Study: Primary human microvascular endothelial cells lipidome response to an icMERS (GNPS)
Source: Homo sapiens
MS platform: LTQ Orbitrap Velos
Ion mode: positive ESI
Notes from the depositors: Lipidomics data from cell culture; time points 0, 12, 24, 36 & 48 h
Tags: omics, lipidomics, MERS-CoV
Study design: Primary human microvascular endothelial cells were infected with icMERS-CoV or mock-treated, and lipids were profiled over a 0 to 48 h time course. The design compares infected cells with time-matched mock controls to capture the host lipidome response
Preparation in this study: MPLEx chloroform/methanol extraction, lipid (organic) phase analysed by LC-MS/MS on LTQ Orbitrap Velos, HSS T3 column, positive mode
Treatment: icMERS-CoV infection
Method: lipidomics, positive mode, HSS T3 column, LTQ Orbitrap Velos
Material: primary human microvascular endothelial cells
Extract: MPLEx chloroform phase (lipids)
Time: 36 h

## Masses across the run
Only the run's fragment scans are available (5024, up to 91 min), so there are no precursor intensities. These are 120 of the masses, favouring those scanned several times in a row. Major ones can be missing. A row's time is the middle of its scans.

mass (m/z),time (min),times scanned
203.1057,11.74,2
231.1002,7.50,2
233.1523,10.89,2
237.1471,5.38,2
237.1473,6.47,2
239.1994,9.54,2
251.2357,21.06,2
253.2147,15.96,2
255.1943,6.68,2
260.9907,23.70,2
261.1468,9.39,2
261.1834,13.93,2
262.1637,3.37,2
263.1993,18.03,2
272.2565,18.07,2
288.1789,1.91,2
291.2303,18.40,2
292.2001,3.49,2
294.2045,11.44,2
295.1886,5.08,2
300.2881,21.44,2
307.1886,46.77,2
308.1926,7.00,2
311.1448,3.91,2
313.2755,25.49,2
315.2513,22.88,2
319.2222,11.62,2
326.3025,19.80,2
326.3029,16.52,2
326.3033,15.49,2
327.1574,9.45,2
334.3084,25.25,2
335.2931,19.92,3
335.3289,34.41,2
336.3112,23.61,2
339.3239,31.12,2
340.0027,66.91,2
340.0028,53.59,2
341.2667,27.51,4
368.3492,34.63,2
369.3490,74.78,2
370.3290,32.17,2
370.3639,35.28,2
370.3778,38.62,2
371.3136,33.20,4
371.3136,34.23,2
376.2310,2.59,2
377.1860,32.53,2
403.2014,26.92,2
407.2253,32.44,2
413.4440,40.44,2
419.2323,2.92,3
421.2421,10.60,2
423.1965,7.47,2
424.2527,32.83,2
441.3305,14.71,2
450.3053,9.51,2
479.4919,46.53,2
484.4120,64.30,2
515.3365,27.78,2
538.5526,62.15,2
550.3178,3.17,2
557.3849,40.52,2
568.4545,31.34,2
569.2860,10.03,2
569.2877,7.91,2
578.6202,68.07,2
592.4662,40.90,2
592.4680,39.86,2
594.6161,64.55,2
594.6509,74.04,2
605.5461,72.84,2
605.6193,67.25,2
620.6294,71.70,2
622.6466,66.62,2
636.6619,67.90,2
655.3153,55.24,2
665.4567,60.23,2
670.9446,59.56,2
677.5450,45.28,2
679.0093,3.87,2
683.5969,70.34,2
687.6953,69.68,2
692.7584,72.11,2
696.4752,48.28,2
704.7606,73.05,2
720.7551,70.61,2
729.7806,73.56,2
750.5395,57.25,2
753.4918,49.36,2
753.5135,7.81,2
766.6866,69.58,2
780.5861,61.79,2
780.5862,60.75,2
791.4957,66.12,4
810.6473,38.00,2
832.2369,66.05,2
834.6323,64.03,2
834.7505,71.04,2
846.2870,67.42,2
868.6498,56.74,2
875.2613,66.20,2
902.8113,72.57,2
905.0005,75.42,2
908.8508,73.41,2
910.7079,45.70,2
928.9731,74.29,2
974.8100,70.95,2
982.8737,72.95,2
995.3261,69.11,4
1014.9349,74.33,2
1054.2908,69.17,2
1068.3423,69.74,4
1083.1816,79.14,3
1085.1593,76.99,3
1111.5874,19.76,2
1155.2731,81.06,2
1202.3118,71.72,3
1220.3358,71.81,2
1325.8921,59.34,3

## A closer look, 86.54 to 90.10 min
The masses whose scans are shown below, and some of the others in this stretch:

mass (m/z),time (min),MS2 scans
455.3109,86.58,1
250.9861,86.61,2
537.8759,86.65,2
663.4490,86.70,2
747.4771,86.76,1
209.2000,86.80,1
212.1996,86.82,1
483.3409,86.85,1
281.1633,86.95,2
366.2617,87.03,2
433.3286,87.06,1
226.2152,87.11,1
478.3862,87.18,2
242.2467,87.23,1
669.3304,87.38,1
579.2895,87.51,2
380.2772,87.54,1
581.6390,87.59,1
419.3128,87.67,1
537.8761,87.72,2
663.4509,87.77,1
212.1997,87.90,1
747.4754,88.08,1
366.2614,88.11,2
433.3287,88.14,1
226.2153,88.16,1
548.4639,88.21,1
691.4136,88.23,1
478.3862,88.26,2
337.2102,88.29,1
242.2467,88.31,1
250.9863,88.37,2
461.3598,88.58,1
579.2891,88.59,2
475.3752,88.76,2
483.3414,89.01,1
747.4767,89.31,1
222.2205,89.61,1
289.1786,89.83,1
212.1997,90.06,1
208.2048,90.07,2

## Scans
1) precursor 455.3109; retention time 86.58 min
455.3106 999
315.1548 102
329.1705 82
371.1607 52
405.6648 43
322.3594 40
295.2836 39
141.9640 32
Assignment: Best ion formula, uncertain: C27H44NaO4+.

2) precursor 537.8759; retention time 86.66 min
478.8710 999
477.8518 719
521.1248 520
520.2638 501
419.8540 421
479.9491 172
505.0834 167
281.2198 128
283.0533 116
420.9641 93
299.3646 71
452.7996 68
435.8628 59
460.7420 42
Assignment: Likely inorganic or metal-containing ion. This scan alone may not settle the call.

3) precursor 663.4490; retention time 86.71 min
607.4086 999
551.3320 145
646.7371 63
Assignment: Composition C42H64O4P+; not identified further. This scan alone may not settle the call.

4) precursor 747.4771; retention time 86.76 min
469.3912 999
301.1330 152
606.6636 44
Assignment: Best ion formula, uncertain: C44H68NaO8+. This scan alone may not settle the call.

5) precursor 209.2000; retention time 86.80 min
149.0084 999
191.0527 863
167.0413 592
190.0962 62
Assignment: Likely siloxane background ion. This scan alone may not settle the call.

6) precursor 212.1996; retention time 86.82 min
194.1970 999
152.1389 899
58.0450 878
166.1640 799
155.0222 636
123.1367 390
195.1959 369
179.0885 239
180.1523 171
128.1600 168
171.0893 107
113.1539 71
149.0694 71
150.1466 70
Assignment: Best ion formula, uncertain: C13H26NO+. This scan alone may not settle the call. Much of the strong signal is not assigned to this ion.

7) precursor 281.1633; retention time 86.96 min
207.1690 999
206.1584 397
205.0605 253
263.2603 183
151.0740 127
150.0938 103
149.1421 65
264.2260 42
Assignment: Best ion formula, uncertain: C18H21N2O+. This scan alone may not settle the call. Much of the strong signal is not assigned to this ion.

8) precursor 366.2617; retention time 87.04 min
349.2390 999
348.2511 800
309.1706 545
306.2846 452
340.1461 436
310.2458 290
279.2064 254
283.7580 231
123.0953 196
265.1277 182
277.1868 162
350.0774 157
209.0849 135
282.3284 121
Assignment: Neutral losses: H2O to 348.2511. Best ion formula, uncertain: C21H36NO4+.

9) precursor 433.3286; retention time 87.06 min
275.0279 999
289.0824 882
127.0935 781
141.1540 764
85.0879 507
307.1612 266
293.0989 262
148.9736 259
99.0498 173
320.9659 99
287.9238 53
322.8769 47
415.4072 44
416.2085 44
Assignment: Best ion formula, uncertain: C27H45O4+. This scan alone may not settle the call. Much of the strong signal is not assigned to this ion.

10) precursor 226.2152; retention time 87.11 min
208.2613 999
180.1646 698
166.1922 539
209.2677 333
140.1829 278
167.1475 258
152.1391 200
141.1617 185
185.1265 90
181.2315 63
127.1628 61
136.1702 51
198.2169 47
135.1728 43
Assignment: Best ion formula, uncertain: C14H28NO+. Another ion of the same compound would help confirm this. Much of the strong signal is not assigned to this ion.

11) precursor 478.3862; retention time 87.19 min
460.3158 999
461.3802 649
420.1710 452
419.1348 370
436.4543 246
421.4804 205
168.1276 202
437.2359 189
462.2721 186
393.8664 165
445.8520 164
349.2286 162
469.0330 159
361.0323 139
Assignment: Best ion formula, uncertain: C29H52NO4+.

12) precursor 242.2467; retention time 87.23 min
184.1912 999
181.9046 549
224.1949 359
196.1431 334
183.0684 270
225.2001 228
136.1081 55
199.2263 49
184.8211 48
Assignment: Best ion formula, uncertain: C15H32NO+. This scan alone may not settle the call. Much of the strong signal is not assigned to this ion.

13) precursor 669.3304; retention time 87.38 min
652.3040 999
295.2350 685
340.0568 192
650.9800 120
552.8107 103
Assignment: Neutral losses: NH3 to 652.3040. Ranked ion formulas (unconfirmed): C34H50N2NaO10+, score 0.11.

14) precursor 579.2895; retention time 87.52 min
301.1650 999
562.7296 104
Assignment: Best ion formula, uncertain: C30H39N6O6+.

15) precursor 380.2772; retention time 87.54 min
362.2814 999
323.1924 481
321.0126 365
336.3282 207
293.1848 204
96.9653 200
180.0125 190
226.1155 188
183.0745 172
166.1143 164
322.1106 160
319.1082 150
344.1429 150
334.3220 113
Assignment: Best ion formula, uncertain: C22H38NO4+. This scan alone may not settle the call.

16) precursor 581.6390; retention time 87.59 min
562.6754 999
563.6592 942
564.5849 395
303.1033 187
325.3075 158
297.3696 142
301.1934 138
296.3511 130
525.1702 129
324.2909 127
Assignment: Likely inorganic or metal-containing ion. This scan alone may not settle the call.

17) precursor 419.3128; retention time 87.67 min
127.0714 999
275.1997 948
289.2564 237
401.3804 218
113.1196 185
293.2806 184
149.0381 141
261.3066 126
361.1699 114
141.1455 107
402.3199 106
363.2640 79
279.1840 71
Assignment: Best ion formula, uncertain: C26H43O4+. Much of the strong signal is not assigned to this ion.

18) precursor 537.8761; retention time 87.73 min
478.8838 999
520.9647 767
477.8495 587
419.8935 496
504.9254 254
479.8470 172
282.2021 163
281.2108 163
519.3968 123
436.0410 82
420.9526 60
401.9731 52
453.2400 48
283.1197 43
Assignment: Likely inorganic or metal-containing ion.

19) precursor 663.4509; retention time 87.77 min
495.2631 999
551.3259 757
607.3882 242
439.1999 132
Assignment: Neutral losses: C4H8 to 607.3882. [M+H]+ of C42H63O4P; probably Tris(2,4-di-tert-butylphenyl)phosphate, CC(C)(C)c1ccc(OP(=O)(Oc2ccc(C(C)(C)C)cc2C(C)(C)C)Oc2ccc(C(C)(C)C)cc2C(C)(C)C)c(C(C)(C)C)c1 or a near isomer. Likely class: Organic phosphoric acids and derivatives.
Chance of each structure for C42H63O4P [M+H]+: Tris(2,4-di-tert-butylphenyl)phosphate, CC(C)(C)c1ccc(OP(=O)(Oc2ccc(C(C)(C)C)cc2C(C)(C)C)Oc2ccc(C(C)(C)C)cc2C(C)(C)C)c(C(C)(C)C)c1: 0.43; tris(3,5-ditert-butylphenyl) phosphate, CC(C)(C)c1cc(OP(=O)(Oc2cc(C(C)(C)C)cc(C(C)(C)C)c2)Oc2cc(C(C)(C)C)cc(C(C)(C)C)c2)cc(C(C)(C)C)c1: 0.04; none of these: 0.53

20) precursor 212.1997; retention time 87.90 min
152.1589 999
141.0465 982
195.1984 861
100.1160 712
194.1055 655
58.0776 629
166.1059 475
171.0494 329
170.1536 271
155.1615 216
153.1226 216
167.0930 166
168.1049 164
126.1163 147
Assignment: Neutral losses: C3H6 to 170.1536. Best ion formula, uncertain: C13H26NO+. Much of the strong signal is not assigned to this ion.

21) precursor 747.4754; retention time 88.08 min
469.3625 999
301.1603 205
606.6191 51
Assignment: Best ion formula, uncertain: C44H68NaO8+.

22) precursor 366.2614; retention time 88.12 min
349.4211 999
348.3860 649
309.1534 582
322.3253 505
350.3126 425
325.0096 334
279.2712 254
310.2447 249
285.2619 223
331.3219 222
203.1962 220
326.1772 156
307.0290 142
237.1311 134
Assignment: Best ion formula, uncertain: C21H36NO4+. This scan alone may not settle the call. Much of the strong signal is not assigned to this ion.

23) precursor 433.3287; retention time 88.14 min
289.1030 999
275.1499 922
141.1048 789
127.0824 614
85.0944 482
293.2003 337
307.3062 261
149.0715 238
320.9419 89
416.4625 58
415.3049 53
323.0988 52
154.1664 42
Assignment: Best ion formula, uncertain: C27H45O4+. This scan alone may not settle the call. Much of the strong signal is not assigned to this ion.

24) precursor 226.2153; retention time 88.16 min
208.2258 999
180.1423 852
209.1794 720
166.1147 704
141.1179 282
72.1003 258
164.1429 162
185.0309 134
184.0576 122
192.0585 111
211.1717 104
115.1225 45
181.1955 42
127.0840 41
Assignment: Best ion formula, uncertain: C14H28NO+. Another ion of the same compound would help confirm this. Much of the strong signal is not assigned to this ion.

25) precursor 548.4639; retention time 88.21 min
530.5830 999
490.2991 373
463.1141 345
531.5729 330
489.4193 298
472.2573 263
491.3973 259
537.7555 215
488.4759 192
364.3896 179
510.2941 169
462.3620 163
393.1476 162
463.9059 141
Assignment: Best ion formula, uncertain: C34H62NO4+. This scan alone may not settle the call.

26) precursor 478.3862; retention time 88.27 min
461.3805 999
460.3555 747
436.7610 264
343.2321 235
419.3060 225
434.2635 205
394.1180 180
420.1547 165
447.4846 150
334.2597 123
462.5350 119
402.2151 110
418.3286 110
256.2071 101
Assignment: Best ion formula, uncertain: C29H52NO4+. This scan alone may not settle the call.

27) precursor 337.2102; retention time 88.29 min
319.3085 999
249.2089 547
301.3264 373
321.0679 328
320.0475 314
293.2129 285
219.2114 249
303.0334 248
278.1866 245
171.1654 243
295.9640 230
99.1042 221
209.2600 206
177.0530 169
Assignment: Best ion formula, uncertain: C18H29N2O4+.

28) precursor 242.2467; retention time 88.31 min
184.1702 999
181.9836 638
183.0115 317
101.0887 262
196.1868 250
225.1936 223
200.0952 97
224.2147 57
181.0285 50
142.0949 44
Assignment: Best ion formula, uncertain: C15H32NO+. This scan alone may not settle the call.

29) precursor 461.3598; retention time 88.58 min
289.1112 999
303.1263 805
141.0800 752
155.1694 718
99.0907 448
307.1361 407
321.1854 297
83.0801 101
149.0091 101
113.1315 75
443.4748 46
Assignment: Best ion formula, uncertain: C29H49O4+. Another ion of the same compound would help confirm this. Much of the strong signal is not assigned to this ion.

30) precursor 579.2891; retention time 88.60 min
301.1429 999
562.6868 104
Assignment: Best ion formula, uncertain: C32H44NaO8+.

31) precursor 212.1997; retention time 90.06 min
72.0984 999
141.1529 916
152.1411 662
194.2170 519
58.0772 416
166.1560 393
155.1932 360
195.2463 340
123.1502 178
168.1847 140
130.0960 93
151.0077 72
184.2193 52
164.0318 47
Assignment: Best ion formula, uncertain: C13H26NO+. This scan alone may not settle the call. Much of the strong signal is not assigned to this ion.

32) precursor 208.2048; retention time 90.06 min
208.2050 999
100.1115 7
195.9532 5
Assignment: Composition C14H26N+; not identified further. This scan alone may not settle the call.

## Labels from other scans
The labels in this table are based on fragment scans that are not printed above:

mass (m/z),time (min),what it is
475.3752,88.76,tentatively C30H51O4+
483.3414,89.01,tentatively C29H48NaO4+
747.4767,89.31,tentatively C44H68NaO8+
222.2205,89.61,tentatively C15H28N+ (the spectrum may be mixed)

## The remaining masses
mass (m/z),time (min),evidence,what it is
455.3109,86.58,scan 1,tentatively C27H44NaO4+
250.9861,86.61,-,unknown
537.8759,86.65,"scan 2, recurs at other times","probably an inorganic or metal-containing ion (perhaps background, or a peak's tail)"
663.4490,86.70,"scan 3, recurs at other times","probably C42H64O4P+ (perhaps background, or a peak's tail)"
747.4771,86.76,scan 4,tentatively C44H68NaO8+
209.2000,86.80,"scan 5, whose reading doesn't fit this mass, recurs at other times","unknown (perhaps background, or a peak's tail)"
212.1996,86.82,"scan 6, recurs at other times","tentatively C13H26NO+ (the spectrum may be mixed) (perhaps background, or a peak's tail)"
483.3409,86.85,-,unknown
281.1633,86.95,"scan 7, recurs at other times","tentatively C18H21N2O+ (the spectrum may be mixed) (perhaps background, or a peak's tail)"
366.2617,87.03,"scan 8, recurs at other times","tentatively C21H36NO4+ (perhaps background, or a peak's tail)"
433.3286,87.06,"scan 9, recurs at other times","tentatively C27H45O4+ (the spectrum may be mixed) (perhaps background, or a peak's tail)"
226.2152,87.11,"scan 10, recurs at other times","tentatively C14H28NO+ (the spectrum may be mixed) (perhaps background, or a peak's tail)"
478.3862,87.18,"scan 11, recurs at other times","tentatively C29H52NO4+ (perhaps background, or a peak's tail)"
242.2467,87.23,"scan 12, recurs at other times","tentatively C15H32NO+ (the spectrum may be mixed) (perhaps background, or a peak's tail)"
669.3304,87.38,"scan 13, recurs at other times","unknown (perhaps background, or a peak's tail)"
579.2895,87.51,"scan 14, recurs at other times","tentatively C30H39N6O6+ (perhaps background, or a peak's tail)"
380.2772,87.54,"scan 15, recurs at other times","tentatively C22H38NO4+ (perhaps background, or a peak's tail)"
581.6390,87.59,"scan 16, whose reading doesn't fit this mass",unknown
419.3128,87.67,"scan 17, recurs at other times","tentatively C26H43O4+ (the spectrum may be mixed) (perhaps background, or a peak's tail)"
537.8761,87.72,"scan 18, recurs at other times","probably an inorganic or metal-containing ion (perhaps background, or a peak's tail)"
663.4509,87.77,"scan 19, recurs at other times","likely Tris(2,4-di-tert-butylphenyl)phosphate or an isomer, C42H63O4P [M+H]+, usually a lab contaminant (perhaps background, or a peak's tail)"
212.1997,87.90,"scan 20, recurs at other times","tentatively C13H26NO+ (the spectrum may be mixed) (perhaps background, or a peak's tail)"
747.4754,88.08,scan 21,tentatively C44H68NaO8+
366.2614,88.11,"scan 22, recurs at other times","tentatively C21H36NO4+ (the spectrum may be mixed) (perhaps background, or a peak's tail)"
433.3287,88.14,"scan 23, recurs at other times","tentatively C27H45O4+ (the spectrum may be mixed) (perhaps background, or a peak's tail)"
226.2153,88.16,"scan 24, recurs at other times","tentatively C14H28NO+ (the spectrum may be mixed) (perhaps background, or a peak's tail)"
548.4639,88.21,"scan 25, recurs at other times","tentatively C34H62NO4+ (perhaps background, or a peak's tail)"
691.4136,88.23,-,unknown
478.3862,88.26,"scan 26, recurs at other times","tentatively C29H52NO4+ (perhaps background, or a peak's tail)"
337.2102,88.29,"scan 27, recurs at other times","tentatively C18H29N2O4+ (perhaps background, or a peak's tail)"
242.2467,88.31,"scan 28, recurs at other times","tentatively C15H32NO+ (perhaps background, or a peak's tail)"
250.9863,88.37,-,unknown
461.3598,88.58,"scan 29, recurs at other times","tentatively C29H49O4+ (the spectrum may be mixed) (perhaps background, or a peak's tail)"
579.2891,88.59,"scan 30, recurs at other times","tentatively C32H44NaO8+ (perhaps background, or a peak's tail)"
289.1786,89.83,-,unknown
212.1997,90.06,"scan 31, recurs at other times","tentatively C13H26NO+ (the spectrum may be mixed) (perhaps background, or a peak's tail)"
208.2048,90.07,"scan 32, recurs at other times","probably C14H26N+ (perhaps background, or a peak's tail)"